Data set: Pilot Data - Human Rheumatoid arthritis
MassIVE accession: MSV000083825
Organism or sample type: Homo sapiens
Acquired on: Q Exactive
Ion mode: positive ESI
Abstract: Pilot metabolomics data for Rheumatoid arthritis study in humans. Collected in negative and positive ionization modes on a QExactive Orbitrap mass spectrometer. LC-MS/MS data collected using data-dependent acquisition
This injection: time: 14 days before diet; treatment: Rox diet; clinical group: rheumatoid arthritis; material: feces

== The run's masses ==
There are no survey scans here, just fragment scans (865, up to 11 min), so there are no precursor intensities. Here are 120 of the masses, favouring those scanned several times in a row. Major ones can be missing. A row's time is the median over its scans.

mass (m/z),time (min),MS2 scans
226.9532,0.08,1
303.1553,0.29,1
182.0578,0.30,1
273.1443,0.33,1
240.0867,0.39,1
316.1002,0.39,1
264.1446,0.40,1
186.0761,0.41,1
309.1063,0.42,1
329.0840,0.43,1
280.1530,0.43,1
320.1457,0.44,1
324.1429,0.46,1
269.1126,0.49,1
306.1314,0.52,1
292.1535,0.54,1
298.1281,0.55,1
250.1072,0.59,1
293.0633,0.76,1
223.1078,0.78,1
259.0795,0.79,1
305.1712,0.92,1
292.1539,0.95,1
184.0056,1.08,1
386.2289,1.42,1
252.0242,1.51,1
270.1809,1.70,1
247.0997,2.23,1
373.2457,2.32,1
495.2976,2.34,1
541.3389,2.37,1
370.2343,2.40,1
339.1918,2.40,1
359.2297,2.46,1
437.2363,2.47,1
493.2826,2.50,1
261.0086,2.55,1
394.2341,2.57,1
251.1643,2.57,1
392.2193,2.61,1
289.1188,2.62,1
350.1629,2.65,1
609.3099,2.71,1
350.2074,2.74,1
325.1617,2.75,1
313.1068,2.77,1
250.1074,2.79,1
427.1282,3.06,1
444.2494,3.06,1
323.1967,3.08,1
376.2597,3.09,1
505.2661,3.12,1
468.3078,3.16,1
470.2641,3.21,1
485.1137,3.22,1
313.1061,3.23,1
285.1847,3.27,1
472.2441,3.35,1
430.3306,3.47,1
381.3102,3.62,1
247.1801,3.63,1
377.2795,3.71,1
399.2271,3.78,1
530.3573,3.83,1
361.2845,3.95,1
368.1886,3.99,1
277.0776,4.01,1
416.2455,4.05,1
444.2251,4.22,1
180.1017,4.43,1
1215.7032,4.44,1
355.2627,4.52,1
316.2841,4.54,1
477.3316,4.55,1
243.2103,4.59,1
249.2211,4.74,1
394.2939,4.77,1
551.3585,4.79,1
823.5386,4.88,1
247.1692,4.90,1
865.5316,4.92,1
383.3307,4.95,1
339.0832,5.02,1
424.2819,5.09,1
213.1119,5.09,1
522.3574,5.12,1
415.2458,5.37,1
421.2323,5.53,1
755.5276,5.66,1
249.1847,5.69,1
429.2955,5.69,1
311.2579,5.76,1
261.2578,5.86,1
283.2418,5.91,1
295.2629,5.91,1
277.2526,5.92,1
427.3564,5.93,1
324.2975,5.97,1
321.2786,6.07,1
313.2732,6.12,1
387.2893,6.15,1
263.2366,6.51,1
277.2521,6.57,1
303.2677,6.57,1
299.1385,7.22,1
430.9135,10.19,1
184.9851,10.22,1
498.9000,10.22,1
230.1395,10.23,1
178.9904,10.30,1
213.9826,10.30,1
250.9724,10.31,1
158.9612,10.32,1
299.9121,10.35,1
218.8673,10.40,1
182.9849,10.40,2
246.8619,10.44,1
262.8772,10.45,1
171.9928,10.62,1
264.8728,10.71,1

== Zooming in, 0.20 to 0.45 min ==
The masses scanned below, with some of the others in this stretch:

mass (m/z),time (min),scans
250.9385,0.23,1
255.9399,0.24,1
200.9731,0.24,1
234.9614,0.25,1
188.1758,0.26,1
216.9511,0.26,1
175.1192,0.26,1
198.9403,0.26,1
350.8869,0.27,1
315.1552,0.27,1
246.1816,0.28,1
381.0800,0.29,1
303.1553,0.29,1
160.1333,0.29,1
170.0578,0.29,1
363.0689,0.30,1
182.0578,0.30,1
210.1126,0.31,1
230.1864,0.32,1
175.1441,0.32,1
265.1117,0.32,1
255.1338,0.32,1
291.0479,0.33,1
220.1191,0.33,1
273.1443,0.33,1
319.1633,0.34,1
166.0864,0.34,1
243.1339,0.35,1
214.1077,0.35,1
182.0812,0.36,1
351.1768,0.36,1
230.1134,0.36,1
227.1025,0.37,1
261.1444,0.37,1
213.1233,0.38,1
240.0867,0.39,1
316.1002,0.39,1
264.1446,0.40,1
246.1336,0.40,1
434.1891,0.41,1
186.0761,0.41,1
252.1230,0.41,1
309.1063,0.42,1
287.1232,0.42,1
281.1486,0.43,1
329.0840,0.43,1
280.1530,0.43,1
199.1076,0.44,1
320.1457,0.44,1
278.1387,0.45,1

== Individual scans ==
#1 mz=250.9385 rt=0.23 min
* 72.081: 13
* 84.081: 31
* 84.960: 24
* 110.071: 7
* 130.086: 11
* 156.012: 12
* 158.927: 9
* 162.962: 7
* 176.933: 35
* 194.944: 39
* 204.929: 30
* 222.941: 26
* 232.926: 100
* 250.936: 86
Likely inorganic or metal-containing ion. (p = 0.80)

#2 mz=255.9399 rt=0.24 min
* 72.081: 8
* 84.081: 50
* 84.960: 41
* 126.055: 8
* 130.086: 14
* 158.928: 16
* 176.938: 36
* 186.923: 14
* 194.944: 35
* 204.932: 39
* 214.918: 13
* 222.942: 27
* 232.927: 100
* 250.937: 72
Likely inorganic or metal-containing ion. (p = 0.80)

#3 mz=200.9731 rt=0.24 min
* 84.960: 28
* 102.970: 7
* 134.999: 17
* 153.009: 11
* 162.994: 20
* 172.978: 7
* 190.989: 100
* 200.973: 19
Probably not a sample metabolite as such: calcium adduct ion, CaC8H3NO3+. (p = 0.93)

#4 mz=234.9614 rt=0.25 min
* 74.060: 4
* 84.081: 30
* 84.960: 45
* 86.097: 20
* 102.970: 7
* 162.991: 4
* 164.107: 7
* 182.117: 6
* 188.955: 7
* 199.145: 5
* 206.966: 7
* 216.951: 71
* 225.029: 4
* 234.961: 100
Probably not a sample metabolite as such: calcium adduct ion, CaC8H5NO3S+. (p = 0.57)

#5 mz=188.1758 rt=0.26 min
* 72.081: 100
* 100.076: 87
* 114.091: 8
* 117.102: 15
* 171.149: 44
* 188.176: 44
Assigned ions: 171.149 C9H19N2O+, 117.102 C5H13N2O+, 100.076 C5H10NO+, 72.081 C4H10N+. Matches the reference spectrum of N1-Acetylspermidine. Formula C9H21N3O, ion [M+H]+, structure CC(=O)NCCCNCCCCN. (Carboximidic acids and derivatives)

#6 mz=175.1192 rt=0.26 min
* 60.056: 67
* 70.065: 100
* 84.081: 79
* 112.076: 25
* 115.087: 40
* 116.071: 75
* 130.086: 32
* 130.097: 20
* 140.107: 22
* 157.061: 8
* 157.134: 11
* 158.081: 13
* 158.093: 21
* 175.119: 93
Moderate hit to Arginine, N=C(N)NCCCC(N)C(=O)O; C6H14N4O2 as [M+H]+. The formula is firmer than the structure. Compound class: Organic acids and derivatives > Carboxylic acids and derivatives.

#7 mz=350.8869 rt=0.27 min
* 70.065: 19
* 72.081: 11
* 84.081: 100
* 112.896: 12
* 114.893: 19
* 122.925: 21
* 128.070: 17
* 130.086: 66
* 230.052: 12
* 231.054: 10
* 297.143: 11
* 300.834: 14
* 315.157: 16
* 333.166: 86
Small ions: 130.086 C6H12NO2+, 128.070 C6H10NO2+, 84.081 C5H10N+, 72.081 C4H10N+, 70.065 C4H8N+. Often a marker: 84.081 (lysine or pipecolate immonium), 70.065 (proline immonium); isomers are possible.

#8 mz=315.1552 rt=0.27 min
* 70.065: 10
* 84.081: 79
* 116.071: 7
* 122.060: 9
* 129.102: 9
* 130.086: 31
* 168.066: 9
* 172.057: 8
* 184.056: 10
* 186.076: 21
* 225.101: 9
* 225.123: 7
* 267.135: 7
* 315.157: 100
Ion formula C14H23N2O6+; adduct and structure open. (p = 0.98) Class: Carboxylic acids and derivatives.

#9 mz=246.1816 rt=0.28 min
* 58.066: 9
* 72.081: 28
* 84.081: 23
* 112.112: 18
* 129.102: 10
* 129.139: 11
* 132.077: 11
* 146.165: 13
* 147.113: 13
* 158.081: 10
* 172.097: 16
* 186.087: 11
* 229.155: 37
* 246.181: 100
C11H24N3O3+; most likely C11H23N3O3 as [M+H]+. No structure assigned. (p = 0.96). Class: Carboxylic acids and derivatives.
Possible structures for C11H23N3O3 [M+H]+ (probability):
0.45 N8-succinylspermidine, NCCCNCCCCNC(=O)CCC(=O)O
0.55 not listed

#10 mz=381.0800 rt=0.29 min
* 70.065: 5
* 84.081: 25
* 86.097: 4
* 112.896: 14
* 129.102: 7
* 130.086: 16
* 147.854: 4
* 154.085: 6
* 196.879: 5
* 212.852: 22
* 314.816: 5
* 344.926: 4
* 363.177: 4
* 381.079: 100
Small ions: 130.086 C6H12NO2+, 129.102 C6H13N2O+, 86.097 C5H12N+, 84.081 C5H10N+, 70.065 C4H8N+. Often a marker: 86.097 (leucine or isoleucine immonium), 84.081 (lysine or pipecolate immonium), 70.065 (proline immonium); isomers are possible.

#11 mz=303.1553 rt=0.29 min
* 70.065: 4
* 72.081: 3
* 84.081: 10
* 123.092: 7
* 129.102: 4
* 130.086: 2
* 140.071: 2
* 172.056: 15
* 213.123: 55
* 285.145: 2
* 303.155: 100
Precursor loses C6H12O6 to 123.092. Tentative formulas, best first: C13H23N2O6+, score 0.86. Top candidate: [M+H]+ of C13H22N2O6. Under C13H23N2O6+: assigned product ions: 213.123 C10H17N2O3+, 129.102 C6H13N2O+, 123.092 C7H11N2+, 84.081 C5H10N+, 72.081 C4H10N+, 70.065 C4H8N+.

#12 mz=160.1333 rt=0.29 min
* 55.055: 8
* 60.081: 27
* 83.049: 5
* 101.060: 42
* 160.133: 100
Ion formula C8H18NO2+; adduct and structure open. (p = 1.00)

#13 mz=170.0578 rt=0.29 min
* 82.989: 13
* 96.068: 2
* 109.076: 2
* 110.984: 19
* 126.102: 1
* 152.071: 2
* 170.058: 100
Precursor loses C3H9N to 110.984. Tentative formulas, best first: C4H13NO4P+, score 0.20.

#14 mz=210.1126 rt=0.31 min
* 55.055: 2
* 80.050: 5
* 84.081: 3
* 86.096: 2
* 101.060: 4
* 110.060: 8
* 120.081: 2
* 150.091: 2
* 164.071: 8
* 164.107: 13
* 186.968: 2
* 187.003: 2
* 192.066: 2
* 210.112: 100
Assigned product ions: 164.107 C10H14NO+, 164.071 C9H10NO2+. Ion formula C11H16NO3+; adduct and structure open. (p = 1.00)

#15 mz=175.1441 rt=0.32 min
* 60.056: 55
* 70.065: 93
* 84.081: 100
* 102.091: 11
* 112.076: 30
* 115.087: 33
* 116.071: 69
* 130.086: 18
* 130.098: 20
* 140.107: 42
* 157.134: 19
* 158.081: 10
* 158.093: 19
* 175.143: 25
Ion formula C8H19N2O2+; adduct and structure open. (p = 1.00) Class: Carboxylic acids and derivatives.

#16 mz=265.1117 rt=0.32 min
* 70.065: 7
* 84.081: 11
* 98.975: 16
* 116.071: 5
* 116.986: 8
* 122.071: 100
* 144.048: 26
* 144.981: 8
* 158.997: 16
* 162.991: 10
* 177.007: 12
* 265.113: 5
Ion formula C12H17N4OS+; adduct and structure open. (p = 1.00) Class: Diazines.

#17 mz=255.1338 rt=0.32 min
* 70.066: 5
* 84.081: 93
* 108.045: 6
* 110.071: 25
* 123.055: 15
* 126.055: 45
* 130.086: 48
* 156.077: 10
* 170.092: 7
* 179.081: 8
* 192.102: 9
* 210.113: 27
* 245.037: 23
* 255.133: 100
C12H19N2O4+; most likely C12H18N2O4 as [M+H]+. No structure assigned. (p = 0.95) Class: Carboxylic acids and derivatives.

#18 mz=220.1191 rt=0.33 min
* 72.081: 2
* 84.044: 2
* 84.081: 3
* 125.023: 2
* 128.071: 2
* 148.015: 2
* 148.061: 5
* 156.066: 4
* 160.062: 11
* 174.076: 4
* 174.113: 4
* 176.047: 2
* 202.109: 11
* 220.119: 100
Precursor loses H2O to 202.109. Fragments: 202.109 C10H12N5+, 160.062 C7H6N5+, 148.061 C6H6N5+. [M+H]+ of C10H13N5O; probably Zeatin, CC(=CCNc1nc[nH]c2ncnc1-2)CO or a near isomer. (p = 0.78).
Possible structures for C10H13N5O [M+H]+ (probability):
0.49 Zeatin, CC(=CCNc1nc[nH]c2ncnc1-2)CO
0.22 [1-(7H-purin-6-yl)pyrrolidin-2-yl]methanol, OCC1CCCN1c1ncnc2nc[nH]c12
0.06 1-(7H-purin-6-yl)piperidin-4-ol, OC1CCN(c2ncnc3nc[nH]c23)CC1
0.23 not listed

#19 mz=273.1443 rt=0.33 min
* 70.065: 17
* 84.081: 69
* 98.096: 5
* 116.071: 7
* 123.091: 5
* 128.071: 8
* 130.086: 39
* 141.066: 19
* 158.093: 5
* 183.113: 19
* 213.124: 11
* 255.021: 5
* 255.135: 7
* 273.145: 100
Tentative composition C12H21N2O5+. This ion alone may not settle the call. (p = 0.78)

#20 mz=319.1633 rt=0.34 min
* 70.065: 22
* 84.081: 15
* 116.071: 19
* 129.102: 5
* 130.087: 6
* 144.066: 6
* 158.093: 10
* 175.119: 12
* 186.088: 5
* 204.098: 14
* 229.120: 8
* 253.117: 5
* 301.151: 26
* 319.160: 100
Fragments: 301.151 C12H21N4O5+, 70.065 C4H8N+. C12H23N4O6+; most likely C12H22N4O6 as [M+H]+. No structure assigned. (p = 0.74)

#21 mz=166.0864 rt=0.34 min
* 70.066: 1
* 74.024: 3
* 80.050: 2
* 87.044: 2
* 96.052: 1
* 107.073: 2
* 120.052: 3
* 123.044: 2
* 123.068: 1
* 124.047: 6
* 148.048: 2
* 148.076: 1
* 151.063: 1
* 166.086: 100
Precursor loses H2O to 148.076. Fragment formulas: 80.050 C5H6N+, 74.024 C2H4NO2+. Ion formula C9H12NO2+; adduct and structure open. (p = 0.98).
Possible structures for C9H11NO2 [M+H]+ (probability):
0.48 4-(Dimethylamino)benzoic acid, CN(C)c1ccc(C(=O)O)cc1
0.52 not listed

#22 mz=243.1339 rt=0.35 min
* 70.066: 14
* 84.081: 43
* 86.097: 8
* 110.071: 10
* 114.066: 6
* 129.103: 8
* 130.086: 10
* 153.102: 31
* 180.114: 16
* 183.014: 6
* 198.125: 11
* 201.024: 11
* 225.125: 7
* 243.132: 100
Small ions: 153.102 C8H13N2O+, 130.086 C6H12NO2+, 84.081 C5H10N+, 70.066 C4H8N+. Often a marker: 84.081 (lysine or pipecolate immonium), 70.066 (proline immonium); isomers are possible. Tentative formulas, best first: C11H19N2O4+, score 0.90. Top candidate: [M+H]+ of C11H18N2O4.

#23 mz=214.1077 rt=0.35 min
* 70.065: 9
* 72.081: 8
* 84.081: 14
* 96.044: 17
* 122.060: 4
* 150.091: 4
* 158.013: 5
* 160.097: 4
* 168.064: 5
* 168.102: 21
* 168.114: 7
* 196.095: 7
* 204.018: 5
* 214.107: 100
Ion formula C10H16NO4+; adduct and structure open. (p = 0.99).
Possible structures for C10H15NO4 [M+H]+ (probability):
0.11 kainic acid, C=C(C)C1CNC(C(=O)O)C1CC(=O)O
0.89 not listed

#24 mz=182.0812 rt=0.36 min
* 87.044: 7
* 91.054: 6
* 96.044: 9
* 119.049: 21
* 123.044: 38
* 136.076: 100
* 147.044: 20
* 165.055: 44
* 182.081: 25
Neutral losses: H3N (ammonia) to 165.055, CH2O2 (formic acid (or H2O + CO)) to 136.076. Characteristic ions: 136.076 tyrosine immonium. [M+H]+ of Tyrosine (C9H11NO3); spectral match. NC(Cc1ccc(O)cc1)C(=O)O. Belongs to Carboxylic acids and derivatives.

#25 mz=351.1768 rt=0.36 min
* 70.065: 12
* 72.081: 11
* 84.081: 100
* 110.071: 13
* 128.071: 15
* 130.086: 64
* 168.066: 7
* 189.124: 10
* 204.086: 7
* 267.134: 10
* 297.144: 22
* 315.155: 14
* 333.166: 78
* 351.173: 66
Precursor loses H2O to 333.166, 2 H2O to 315.155, C6H10O5 to 189.124. Small ions: 130.086 C6H12NO2+, 128.071 C6H10NO2+, 110.071 C5H8N3+, 84.081 C5H10N+, 70.065 C4H8N+. Often a marker: 84.081 (lysine or pipecolate immonium); isomers are possible. Tentative formulas, best first: C15H23N6O4+, score 0.49; C14H27N2O8+, score 0.32; C15H31N2O3S2+, score 0.18.

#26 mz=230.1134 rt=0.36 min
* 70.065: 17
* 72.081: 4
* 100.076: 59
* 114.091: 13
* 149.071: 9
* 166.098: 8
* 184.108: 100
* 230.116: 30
Ion formula C9H16N3O4+; adduct and structure open. (p = 0.96)

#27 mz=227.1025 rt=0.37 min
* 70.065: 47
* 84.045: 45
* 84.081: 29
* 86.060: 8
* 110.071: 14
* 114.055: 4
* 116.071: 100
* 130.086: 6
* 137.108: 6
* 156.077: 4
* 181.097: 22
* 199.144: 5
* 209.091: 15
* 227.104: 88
Fragments: 181.097 C9H13N2O2+, 116.071 C5H10NO2+, 86.060 C4H8NO+, 84.081 C5H10N+, 84.045 C4H6NO+, 70.065 C4H8N+. [M+H]+ of C10H14N2O4. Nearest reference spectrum PyroGlu-Pro, O=C1CCC(C(=O)N2CCCC2C(=O)O)N1; the fit is partial, so an isomer is as likely. Ambiguous: carbidopa (CC(Cc1ccc(O)c(O)c1)(NN)C(=O)O) fits too. (Carboxylic acids and derivatives)

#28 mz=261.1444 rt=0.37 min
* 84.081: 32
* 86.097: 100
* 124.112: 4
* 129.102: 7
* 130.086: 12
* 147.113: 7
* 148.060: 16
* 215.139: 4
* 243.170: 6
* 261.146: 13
C11H20N2O5, [M+H]+: Leu-Glu or an isomer (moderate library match). CC(C)CC(N)C(=O)NC(CCC(=O)O)C(=O)O. Compound class: Organic acids and derivatives / Carboxylic acids and derivatives.

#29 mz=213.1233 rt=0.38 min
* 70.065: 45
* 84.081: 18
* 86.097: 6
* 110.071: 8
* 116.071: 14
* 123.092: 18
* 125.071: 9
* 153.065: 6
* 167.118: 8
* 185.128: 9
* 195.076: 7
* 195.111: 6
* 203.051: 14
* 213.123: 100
Ion formula C10H17N2O3+; adduct and structure open. (p = 0.99) Class: Carboxylic acids and derivatives.

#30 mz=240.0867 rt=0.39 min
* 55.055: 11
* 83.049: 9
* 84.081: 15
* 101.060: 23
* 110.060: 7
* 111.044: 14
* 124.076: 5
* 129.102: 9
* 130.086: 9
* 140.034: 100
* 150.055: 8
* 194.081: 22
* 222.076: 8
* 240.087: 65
C11H14NO5+; most likely C11H13NO5 as [M+H]+. No structure assigned. (p = 0.93)

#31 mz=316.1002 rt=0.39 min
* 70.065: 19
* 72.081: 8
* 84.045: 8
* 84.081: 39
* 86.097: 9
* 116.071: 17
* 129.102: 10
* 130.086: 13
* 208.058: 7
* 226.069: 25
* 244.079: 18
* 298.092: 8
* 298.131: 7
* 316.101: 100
Likely N-Acetylmuramic Acid, CC(=O)NC1C(O)OC(CO)C(O)C1OC(C)C(=O)O (C11H19NO8, [M+Na]+). (p = 0.70). Class: Organooxygen compounds.
Possible structures for C11H19NO8 [M+Na]+ (probability):
0.81 N-Acetylmuramic Acid, CC(=O)NC1C(O)OC(CO)C(O)C1OC(C)C(=O)O
0.19 not listed

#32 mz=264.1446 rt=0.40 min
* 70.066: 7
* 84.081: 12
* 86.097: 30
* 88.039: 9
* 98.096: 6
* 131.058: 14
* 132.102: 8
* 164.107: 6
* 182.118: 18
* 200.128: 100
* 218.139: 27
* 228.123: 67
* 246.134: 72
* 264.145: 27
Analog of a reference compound (CC(C)CC(NC(C=O)C(O)C(O)C(O)CO)C(=O)O); mass difference -30.0106, -CH2O. Formula C11H21NO6, [M+H]+. Treat the relationship as a lead only.

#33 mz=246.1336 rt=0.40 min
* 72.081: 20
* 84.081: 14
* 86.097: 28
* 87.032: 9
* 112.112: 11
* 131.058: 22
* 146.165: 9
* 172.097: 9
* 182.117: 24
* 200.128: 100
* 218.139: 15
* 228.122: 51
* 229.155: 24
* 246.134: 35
Comes out with scan 32, and the two masses fit one molecule, C11H21NO6, as [M+H]+ there and [M+H-H2O]+ here. The ion is then C11H20NO5+.

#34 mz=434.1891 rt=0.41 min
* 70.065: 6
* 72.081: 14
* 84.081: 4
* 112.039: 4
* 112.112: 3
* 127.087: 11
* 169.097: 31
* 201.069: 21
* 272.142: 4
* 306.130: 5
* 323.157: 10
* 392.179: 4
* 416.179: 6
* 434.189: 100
Precursor loses H2O to 416.179, C2H2O to 392.179. Peaks explained: 169.097 C8H13N2O2+, 72.081 C4H10N+. C17H32N5O4S2+; most likely C17H31N5O4S2 as [M+H]+. No structure assigned. (p = 0.87) Class: Carboxylic acids and derivatives.

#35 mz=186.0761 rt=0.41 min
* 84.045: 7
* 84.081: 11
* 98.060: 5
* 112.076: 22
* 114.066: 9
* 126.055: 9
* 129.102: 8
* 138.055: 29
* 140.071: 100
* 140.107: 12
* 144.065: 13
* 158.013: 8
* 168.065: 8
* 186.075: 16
Ion formula C8H12NO4+; adduct and structure open. (p = 1.00)

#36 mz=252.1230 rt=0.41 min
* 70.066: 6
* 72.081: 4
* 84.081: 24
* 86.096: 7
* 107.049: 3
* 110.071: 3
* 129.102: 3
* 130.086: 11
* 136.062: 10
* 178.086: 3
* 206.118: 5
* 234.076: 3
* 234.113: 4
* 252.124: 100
Precursor loses H2O to 234.113, CH2O2 to 206.118. Assigned ions: 130.086 C6H12NO2+, 86.096 C5H12N+, 84.081 C5H10N+. Tentative composition C13H18NO4+. (p = 0.78)

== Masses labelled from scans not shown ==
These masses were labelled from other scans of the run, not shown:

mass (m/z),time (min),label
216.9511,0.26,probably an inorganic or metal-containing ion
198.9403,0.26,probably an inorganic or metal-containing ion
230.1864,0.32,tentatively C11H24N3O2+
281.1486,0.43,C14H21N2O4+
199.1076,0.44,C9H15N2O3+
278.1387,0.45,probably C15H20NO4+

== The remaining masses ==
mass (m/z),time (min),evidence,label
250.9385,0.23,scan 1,probably an inorganic or metal-containing ion
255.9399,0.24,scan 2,probably an inorganic or metal-containing ion
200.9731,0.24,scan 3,probably a calcium adduct ion
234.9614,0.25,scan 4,probably a calcium adduct ion
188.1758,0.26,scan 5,"putatively N1-Acetylspermidine, C9H21N3O [M+H]+"
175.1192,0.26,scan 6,"tentatively Arginine or an isomer, C6H14N4O2 [M+H]+"
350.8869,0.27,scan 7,unknown
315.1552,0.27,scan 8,C14H23N2O6+
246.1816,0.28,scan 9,probably C11H23N3O3 [M+H]+
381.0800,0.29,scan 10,unknown
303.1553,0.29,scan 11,unknown
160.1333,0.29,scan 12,C8H18NO2+
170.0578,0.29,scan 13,unknown
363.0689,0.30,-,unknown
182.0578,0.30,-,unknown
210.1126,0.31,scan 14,C11H16NO3+
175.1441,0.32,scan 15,C8H19N2O2+
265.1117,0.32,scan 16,C12H17N4OS+
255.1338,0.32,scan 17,probably C12H18N2O4 [M+H]+
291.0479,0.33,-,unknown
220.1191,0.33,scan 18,"likely Zeatin or an isomer, C10H13N5O [M+H]+"
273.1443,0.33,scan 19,tentatively C12H21N2O5+
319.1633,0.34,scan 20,probably C12H22N4O6 [M+H]+
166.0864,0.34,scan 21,C9H12NO2+
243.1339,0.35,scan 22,unknown
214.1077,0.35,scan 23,C10H16NO4+
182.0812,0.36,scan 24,"putatively Tyrosine, C9H11NO3 [M+H]+"
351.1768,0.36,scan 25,unknown
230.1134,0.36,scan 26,C9H16N3O4+
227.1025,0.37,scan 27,"tentatively PyroGlu-Pro or an isomer, C10H14N2O4 [M+H]+"
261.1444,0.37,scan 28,"tentatively Leu-Glu or an isomer, C11H20N2O5 [M+H]+"
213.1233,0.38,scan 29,C10H17N2O3+
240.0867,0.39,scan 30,probably C11H13NO5 [M+H]+
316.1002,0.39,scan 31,"likely N-Acetylmuramic Acid, C11H19NO8 [M+Na]+"
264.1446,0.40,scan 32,probably C11H21NO6 [M+H]+
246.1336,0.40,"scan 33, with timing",probably [M+H-H2O]+ of the molecule that gives 264.1446 (C11H21NO6)
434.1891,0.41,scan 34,probably C17H31N5O4S2 [M+H]+
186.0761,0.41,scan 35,C8H12NO4+
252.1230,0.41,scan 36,tentatively C13H18NO4+
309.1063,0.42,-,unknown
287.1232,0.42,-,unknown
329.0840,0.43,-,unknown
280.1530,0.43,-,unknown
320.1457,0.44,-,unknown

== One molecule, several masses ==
- At 0.40 min, 2 masses probably come from one molecule, C11H21NO6: 264.1446 [M+H]+ and 246.1336 [M+H-H2O]+.